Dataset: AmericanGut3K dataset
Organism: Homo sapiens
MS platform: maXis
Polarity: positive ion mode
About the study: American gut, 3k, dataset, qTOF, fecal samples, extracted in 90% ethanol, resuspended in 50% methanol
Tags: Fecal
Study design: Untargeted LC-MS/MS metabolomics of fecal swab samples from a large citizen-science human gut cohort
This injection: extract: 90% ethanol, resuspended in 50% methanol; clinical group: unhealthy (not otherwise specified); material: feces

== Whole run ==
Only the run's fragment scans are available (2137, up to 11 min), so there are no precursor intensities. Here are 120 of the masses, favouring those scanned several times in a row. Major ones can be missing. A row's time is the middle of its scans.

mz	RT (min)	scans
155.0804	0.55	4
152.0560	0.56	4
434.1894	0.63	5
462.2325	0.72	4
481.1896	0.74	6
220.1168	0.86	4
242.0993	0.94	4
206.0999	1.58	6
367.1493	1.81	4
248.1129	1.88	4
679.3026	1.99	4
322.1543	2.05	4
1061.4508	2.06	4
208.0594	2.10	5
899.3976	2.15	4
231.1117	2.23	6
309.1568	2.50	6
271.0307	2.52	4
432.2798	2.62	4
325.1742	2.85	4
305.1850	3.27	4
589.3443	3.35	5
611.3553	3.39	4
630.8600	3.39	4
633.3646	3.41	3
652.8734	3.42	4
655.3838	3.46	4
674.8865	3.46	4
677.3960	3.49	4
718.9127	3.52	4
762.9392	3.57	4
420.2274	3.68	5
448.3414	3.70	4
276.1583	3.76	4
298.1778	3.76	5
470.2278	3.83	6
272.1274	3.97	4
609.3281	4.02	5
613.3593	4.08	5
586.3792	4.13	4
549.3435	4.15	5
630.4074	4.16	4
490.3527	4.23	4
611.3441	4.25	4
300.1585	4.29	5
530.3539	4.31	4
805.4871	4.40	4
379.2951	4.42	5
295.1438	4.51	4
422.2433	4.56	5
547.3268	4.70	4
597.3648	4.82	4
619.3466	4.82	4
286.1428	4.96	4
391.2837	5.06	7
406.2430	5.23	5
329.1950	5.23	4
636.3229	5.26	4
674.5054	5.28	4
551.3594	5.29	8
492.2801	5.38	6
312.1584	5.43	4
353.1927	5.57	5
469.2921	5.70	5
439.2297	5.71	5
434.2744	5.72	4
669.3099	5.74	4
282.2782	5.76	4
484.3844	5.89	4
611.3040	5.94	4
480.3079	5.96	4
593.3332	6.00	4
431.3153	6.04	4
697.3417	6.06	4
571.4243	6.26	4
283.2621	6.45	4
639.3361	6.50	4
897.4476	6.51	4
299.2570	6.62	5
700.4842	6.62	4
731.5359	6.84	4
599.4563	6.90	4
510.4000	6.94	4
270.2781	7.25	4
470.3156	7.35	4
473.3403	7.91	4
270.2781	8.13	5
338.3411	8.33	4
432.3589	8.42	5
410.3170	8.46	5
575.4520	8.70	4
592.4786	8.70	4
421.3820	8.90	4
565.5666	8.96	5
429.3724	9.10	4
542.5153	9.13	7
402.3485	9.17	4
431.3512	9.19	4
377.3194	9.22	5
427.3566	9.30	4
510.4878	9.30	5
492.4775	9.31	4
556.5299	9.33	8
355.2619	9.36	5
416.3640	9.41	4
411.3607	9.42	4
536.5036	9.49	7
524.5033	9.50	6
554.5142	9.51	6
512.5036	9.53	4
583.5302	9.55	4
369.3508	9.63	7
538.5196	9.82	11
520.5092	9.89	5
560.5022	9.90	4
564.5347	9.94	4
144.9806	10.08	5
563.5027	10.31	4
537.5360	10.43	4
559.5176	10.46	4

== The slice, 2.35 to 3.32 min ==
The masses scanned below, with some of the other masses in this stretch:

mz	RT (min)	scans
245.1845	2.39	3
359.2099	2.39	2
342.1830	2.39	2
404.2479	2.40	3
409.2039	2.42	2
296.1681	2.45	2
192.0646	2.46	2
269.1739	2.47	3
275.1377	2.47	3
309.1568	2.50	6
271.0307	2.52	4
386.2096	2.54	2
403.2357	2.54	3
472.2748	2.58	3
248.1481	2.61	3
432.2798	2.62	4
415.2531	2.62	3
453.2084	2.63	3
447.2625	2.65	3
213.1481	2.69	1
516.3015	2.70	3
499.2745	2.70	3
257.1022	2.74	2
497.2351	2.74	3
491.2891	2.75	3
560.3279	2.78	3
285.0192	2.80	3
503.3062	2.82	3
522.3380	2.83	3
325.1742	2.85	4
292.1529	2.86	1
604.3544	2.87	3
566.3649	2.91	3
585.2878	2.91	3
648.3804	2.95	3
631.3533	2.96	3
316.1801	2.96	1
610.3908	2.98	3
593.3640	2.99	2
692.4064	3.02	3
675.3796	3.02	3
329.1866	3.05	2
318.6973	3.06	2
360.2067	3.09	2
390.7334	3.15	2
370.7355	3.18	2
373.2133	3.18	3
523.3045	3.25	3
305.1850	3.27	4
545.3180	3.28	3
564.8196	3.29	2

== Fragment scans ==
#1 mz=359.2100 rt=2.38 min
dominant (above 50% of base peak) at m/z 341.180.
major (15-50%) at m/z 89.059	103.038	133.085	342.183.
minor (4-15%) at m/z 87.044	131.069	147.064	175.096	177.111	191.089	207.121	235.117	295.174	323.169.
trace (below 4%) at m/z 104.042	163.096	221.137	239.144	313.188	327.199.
Probably not a sample metabolite as such: magnesium adduct ion, MgC17H35O4S+.

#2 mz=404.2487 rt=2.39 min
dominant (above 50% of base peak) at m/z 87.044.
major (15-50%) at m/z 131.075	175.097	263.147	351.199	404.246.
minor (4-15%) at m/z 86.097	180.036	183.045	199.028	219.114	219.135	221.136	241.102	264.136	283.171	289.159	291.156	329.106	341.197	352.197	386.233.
Fragments with one fitting formula: 87.044 C4H7O2+, 86.097 C5H12N+.

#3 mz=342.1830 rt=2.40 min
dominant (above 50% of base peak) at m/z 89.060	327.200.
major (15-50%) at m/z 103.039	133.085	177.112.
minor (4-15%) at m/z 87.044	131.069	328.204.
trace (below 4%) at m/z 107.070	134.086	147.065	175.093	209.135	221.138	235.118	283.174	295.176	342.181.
Probably not a sample metabolite as such: magnesium adduct ion, MgC18H28N3S+.

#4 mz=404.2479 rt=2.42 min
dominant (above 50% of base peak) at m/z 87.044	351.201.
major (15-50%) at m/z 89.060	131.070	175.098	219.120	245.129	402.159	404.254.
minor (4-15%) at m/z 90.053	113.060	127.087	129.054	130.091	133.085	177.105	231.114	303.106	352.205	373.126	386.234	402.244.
Fragments with one fitting formula: 131.070 C6H11O3+, 87.044 C4H7O2+.

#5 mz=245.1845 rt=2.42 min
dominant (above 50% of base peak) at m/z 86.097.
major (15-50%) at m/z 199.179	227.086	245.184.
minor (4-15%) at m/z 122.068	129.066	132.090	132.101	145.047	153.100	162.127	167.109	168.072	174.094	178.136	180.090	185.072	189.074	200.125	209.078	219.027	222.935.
Ion C12H25N2O3+, likely [M+H]+ of C12H24N2O3; structure open.
Candidates for C12H24N2O3 [M+H]+, with the chance of each: Leucylleucine, CC(C)CC(N)C(=O)NC(CC(C)C)C(=O)O (21%); H-Leu-Ile-OH, CCC(C)C(NC(=O)C(N)CC(C)C)C(=O)O (10%); H-Ile-Leu-OH, CCC(C)C(N)C(=O)NC(CC(C)C)C(=O)O (4%); other (65%)
Peaks: m/z 245.184 precursor; m/z 199.179 C11H23N2O+ (CH2O2 lost); m/z 162.127 C11H16N+; m/z 132.101 C6H14NO2+; m/z 129.066 C5H9N2O2+; m/z 86.097 C5H12N+

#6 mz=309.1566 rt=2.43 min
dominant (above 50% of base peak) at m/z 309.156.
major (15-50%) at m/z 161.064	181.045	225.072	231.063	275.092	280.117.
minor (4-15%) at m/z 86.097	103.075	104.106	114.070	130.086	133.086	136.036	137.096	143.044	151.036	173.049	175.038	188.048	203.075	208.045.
Fragments with one fitting formula: 137.096 C9H13O+, 133.086 C6H13O3+, 104.106 C5H14NO+, 103.075 C5H11O2+, 86.097 C5H12N+.

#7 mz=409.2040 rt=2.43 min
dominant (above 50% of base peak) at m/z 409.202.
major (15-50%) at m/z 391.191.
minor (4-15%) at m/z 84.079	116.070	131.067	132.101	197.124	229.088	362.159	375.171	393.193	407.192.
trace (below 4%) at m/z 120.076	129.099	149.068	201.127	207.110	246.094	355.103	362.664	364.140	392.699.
Fragments with one fitting formula: 116.070 C5H10NO2+.

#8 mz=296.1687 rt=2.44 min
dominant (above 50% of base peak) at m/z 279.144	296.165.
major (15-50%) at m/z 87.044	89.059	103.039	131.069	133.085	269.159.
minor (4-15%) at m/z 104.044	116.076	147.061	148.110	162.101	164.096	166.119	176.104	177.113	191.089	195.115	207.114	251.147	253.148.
Neutral losses: CH3NO to 251.147. Tentative formulas, best first: C12H26NO7+ 0.81. If C12H26NO7+: assigned product ions: 279.144 C12H23O7+, 269.159 C11H25O7+, 251.147 C11H23O6+, 133.085 C6H13O3+, 131.069 C6H11O3+, 103.039 C4H7O3+, 89.059 C4H9O2+, 87.044 C4H7O2+.

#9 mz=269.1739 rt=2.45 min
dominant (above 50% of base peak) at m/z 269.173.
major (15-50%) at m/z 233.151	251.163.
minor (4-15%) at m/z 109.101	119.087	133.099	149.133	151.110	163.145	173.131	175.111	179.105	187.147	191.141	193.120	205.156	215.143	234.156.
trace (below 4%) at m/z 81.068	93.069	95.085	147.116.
Ion C15H25O4+, likely [M+H]+ of C15H24O4; structure open.
Candidates for C15H24O4 [M+H]+, with the chance of each: Deoxydihydro-artemisinin, CC1CCC2C(C)C(O)OC3OC4(C)CCC1C32O4 (10%); CC1CCC2C(C)COC3OC4(C)CCC1C32OO4 (3%); other (87%)
Peaks: m/z 269.173 precursor; m/z 251.163 C15H23O3+ (H2O lost); m/z 233.151 C15H21O2+ (2 H2O lost); m/z 215.143 C15H19O+ (3 H2O lost); m/z 193.120 C12H17O2+ (C3H8O2 lost); m/z 187.147 C14H19+; m/z 175.111 C12H15O+; m/z 173.131 C13H17+; m/z 151.110 C10H15O+; m/z 147.116 C11H15+; m/z 109.101 C8H13+; m/z 95.085 C7H11+; m/z 93.069 C7H9+

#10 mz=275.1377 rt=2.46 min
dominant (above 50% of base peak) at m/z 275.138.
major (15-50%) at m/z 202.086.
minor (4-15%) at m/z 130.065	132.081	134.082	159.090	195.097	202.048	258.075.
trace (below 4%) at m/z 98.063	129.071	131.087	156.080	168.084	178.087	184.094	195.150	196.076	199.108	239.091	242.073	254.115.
Ion formula probably C15H19N2O3+. This scan alone may not settle the call.

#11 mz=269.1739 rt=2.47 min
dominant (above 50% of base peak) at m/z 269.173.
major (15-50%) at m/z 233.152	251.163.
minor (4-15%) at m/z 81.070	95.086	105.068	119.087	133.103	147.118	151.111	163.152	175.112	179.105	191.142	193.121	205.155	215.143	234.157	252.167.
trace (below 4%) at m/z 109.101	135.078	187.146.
Ion C15H25O4+, likely [M+H]+ of C15H24O4; structure open.
Candidates for C15H24O4 [M+H]+, with the chance of each: Deoxydihydro-artemisinin, CC1CCC2C(C)C(O)OC3OC4(C)CCC1C32O4 (10%); CC1CCC2C(C)COC3OC4(C)CCC1C32OO4 (3%); other (87%)
Peaks: m/z 269.173 precursor; m/z 251.163 C15H23O3+ (H2O lost); m/z 233.152 C15H21O2+ (2 H2O lost); m/z 215.143 C15H19O+ (3 H2O lost); m/z 193.121 C12H17O2+ (C3H8O2 lost); m/z 191.142 C13H19O+ (C2H6O3 lost); m/z 179.105 C11H15O2+ (C4H10O2 lost); m/z 175.112 C12H15O+; m/z 151.111 C10H15O+; m/z 109.101 C8H13+; m/z 95.086 C7H11+; m/z 81.070 C6H9+

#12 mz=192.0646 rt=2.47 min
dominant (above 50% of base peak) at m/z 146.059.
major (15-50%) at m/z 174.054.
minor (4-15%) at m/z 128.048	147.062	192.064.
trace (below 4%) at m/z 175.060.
Likely (2-oxo-2,3-dihydro-1H-indol-3-yl)acetic acid, O=C(O)CC1C(O)=Nc2ccccc21 (C10H9NO3, [M+H]+).
Candidates for C10H9NO3 [M+H]+, with the chance of each: (2-oxo-2,3-dihydro-1H-indol-3-yl)acetic acid, O=C(O)CC1C(O)=Nc2ccccc21 (78%); 4-hydroxy-1,2-dihydroquinoline-2-carboxylic acid, O=C(O)C1C=C(O)c2ccccc2N1 (3%); other (19%)
Peaks: m/z 192.064 precursor; m/z 174.054 C10H8NO2+ (H2O lost); m/z 146.059 C9H8NO+ (CH2O2 lost); m/z 128.048 C9H6N+ (CH2O2 + H2O lost)

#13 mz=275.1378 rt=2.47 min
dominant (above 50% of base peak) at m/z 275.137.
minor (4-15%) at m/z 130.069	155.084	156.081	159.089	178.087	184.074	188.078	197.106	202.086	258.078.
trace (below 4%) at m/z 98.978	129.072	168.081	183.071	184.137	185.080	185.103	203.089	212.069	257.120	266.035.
Neutral losses: C3H9NO2 to 184.074.

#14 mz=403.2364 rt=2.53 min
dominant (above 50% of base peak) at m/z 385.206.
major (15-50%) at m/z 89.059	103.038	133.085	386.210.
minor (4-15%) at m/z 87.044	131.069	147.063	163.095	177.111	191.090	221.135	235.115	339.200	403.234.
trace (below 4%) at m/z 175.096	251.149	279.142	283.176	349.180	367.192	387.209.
Probably not a sample metabolite as such: magnesium adduct ion, MgC14H36N4O6Na+.

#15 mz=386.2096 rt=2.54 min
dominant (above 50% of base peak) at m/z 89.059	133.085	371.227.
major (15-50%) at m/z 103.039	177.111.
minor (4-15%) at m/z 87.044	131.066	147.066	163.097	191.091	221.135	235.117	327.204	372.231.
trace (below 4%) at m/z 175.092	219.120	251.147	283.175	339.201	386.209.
Probably not a sample metabolite as such: magnesium adduct ion, MgC13H34N2O9+. This scan alone may not settle the call.

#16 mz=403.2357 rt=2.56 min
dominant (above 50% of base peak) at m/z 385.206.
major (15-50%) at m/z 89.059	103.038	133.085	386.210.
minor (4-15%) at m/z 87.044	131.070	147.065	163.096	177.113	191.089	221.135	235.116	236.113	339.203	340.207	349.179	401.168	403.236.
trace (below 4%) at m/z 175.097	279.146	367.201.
Probably not a sample metabolite as such: magnesium adduct ion, MgC14H36N4O6Na+.

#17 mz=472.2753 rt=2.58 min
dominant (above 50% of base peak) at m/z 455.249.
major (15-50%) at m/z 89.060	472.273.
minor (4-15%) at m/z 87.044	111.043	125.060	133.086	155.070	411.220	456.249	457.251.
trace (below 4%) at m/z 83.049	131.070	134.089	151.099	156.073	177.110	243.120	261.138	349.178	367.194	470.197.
Ion C20H42NO11+, likely [M+NH4]+ of C20H38O11; structure open.

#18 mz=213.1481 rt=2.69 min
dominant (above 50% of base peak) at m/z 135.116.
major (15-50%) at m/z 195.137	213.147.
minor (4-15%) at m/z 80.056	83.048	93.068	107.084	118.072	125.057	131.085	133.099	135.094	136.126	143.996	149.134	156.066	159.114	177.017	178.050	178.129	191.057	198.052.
Ion C12H21O3+, likely [M+H]+ of C12H20O3; structure open.
Candidates for C12H20O3 [M+H]+, with the chance of each: Dihydrojasmonic Acid, CCCCCC1C(=O)CCC1CC(=O)O (26%); cucurbic acid, CCC=CCC1C(O)CCC1CC(=O)O (6%); other (68%)
Peaks: m/z 213.147 precursor; m/z 195.137 C12H19O2+ (H2O lost); m/z 135.116 C10H15+ (C2H6O3 lost); m/z 131.085 C10H11+; m/z 83.048 C5H7O+

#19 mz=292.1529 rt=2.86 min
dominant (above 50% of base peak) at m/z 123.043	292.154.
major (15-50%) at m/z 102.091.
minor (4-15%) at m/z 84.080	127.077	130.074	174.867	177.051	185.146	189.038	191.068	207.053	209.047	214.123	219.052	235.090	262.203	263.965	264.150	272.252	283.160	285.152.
Ion formula probably C16H22NO4+.

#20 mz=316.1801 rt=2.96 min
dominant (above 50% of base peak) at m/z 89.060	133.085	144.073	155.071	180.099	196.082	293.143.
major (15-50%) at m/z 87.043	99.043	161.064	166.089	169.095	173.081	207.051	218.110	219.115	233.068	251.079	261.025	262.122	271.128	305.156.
Fragments with one fitting formula: 89.060 C4H9O2+, 87.043 C4H7O2+.

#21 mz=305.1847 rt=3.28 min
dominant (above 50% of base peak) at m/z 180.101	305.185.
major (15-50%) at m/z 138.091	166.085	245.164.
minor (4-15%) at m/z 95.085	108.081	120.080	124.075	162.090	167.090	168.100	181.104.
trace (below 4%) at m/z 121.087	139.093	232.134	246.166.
Ion formula C17H25N2O3+; adduct and structure open.
Peaks: m/z 305.185 precursor; m/z 245.164 C15H21N2O+ (C2H4O2 lost); m/z 180.101 C10H14NO2+; m/z 168.100 C9H14NO2+; m/z 166.085 C9H12NO2+; m/z 138.091 C8H12NO+; m/z 124.075 C7H10NO+; m/z 120.080 C8H10N+; m/z 108.081 C7H10N+; m/z 95.085 C7H11+

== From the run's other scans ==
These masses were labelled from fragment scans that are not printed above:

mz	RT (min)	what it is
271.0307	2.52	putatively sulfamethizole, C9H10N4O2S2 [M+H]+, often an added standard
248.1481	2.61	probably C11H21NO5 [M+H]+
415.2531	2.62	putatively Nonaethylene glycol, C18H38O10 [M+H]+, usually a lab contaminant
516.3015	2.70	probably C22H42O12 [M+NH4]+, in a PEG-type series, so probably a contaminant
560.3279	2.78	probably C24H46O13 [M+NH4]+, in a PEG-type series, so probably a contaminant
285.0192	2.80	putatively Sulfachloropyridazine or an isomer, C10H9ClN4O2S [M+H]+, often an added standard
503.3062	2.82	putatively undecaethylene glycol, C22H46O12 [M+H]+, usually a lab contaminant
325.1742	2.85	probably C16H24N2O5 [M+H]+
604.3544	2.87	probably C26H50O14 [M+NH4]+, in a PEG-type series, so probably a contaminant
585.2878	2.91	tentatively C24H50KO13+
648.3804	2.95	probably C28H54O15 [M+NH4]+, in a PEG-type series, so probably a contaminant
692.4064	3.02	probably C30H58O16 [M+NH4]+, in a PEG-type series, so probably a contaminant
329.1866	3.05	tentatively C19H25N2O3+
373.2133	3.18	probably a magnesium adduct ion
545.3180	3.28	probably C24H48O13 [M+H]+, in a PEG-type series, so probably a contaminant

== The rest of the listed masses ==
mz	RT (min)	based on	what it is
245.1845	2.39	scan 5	probably C12H24N2O3 [M+H]+
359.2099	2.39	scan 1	probably a magnesium adduct ion, in a PEG-type series, so probably a contaminant
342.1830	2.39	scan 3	probably a magnesium adduct ion
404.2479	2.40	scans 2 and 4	unknown
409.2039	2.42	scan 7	unknown
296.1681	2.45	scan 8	unknown
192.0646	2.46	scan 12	likely (2-oxo-2,3-dihydro-1H-indol-3-yl)acetic acid, C10H9NO3 [M+H]+
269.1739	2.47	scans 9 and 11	probably C15H24O4 [M+H]+
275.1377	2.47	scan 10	tentatively C15H19N2O3+
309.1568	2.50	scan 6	unknown
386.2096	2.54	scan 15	probably a magnesium adduct ion
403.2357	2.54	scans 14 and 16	probably a magnesium adduct ion, in a PEG-type series, so probably a contaminant
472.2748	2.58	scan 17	probably C20H38O11 [M+NH4]+, in a PEG-type series, so probably a contaminant
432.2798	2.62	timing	probably [M+NH4]+ of the molecule that gives 415.2531 (putatively Nonaethylene glycol), usually a lab contaminant
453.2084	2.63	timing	probably [M+K]+ of the molecule that gives 415.2531 (putatively Nonaethylene glycol), usually a lab contaminant
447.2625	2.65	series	likely an ethoxylated polymer, one of a series 44.026 Da apart in neutral mass
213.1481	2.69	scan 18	probably C12H20O3 [M+H]+
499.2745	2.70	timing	probably [M+H]+ of the molecule that gives 516.3015 (C22H42O12), in a PEG-type series, so probably a contaminant
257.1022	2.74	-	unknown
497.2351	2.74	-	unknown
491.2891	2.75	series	likely an ethoxylated polymer, one of a series 44.026 Da apart in neutral mass
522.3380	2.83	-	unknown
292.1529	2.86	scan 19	tentatively C16H22NO4+
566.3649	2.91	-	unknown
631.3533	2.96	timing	probably [M+H]+ of the molecule that gives 648.3804 (C28H54O15), in a PEG-type series, so probably a contaminant
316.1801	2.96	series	likely an ethoxylated polymer, one of a series 44.026 Da apart in neutral mass
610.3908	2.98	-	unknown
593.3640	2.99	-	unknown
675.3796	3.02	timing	probably [M+H]+ of the molecule that gives 692.4064 (C30H58O16), in a PEG-type series, so probably a contaminant
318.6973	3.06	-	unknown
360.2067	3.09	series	likely an ethoxylated polymer, one of a series 44.026 Da apart in neutral mass
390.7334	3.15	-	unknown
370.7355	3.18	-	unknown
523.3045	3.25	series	likely an ethoxylated polymer, one of a series 44.026 Da apart in neutral mass
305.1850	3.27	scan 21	C17H25N2O3+
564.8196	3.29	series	likely an ethoxylated polymer, one of a series 44.026 Da apart in neutral mass

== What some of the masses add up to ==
- At 2.62 min, 3 masses probably come from one molecule, putatively Nonaethylene glycol (C18H38O10), usually a lab contaminant: 415.2531 [M+H]+, 432.2798 [M+NH4]+ and 453.2084 [M+K]+.
- At 2.70 min, 2 masses probably come from one molecule, C22H42O12, in a PEG-type series, so probably a contaminant: 516.3015 [M+NH4]+ and 499.2745 [M+H]+.
- At 2.95 min, 2 masses probably come from one molecule, C28H54O15, in a PEG-type series, so probably a contaminant: 648.3804 [M+NH4]+ and 631.3533 [M+H]+.
- At 3.02 min, 2 masses probably come from one molecule, C30H58O16, in a PEG-type series, so probably a contaminant: 692.4064 [M+NH4]+ and 675.3796 [M+H]+.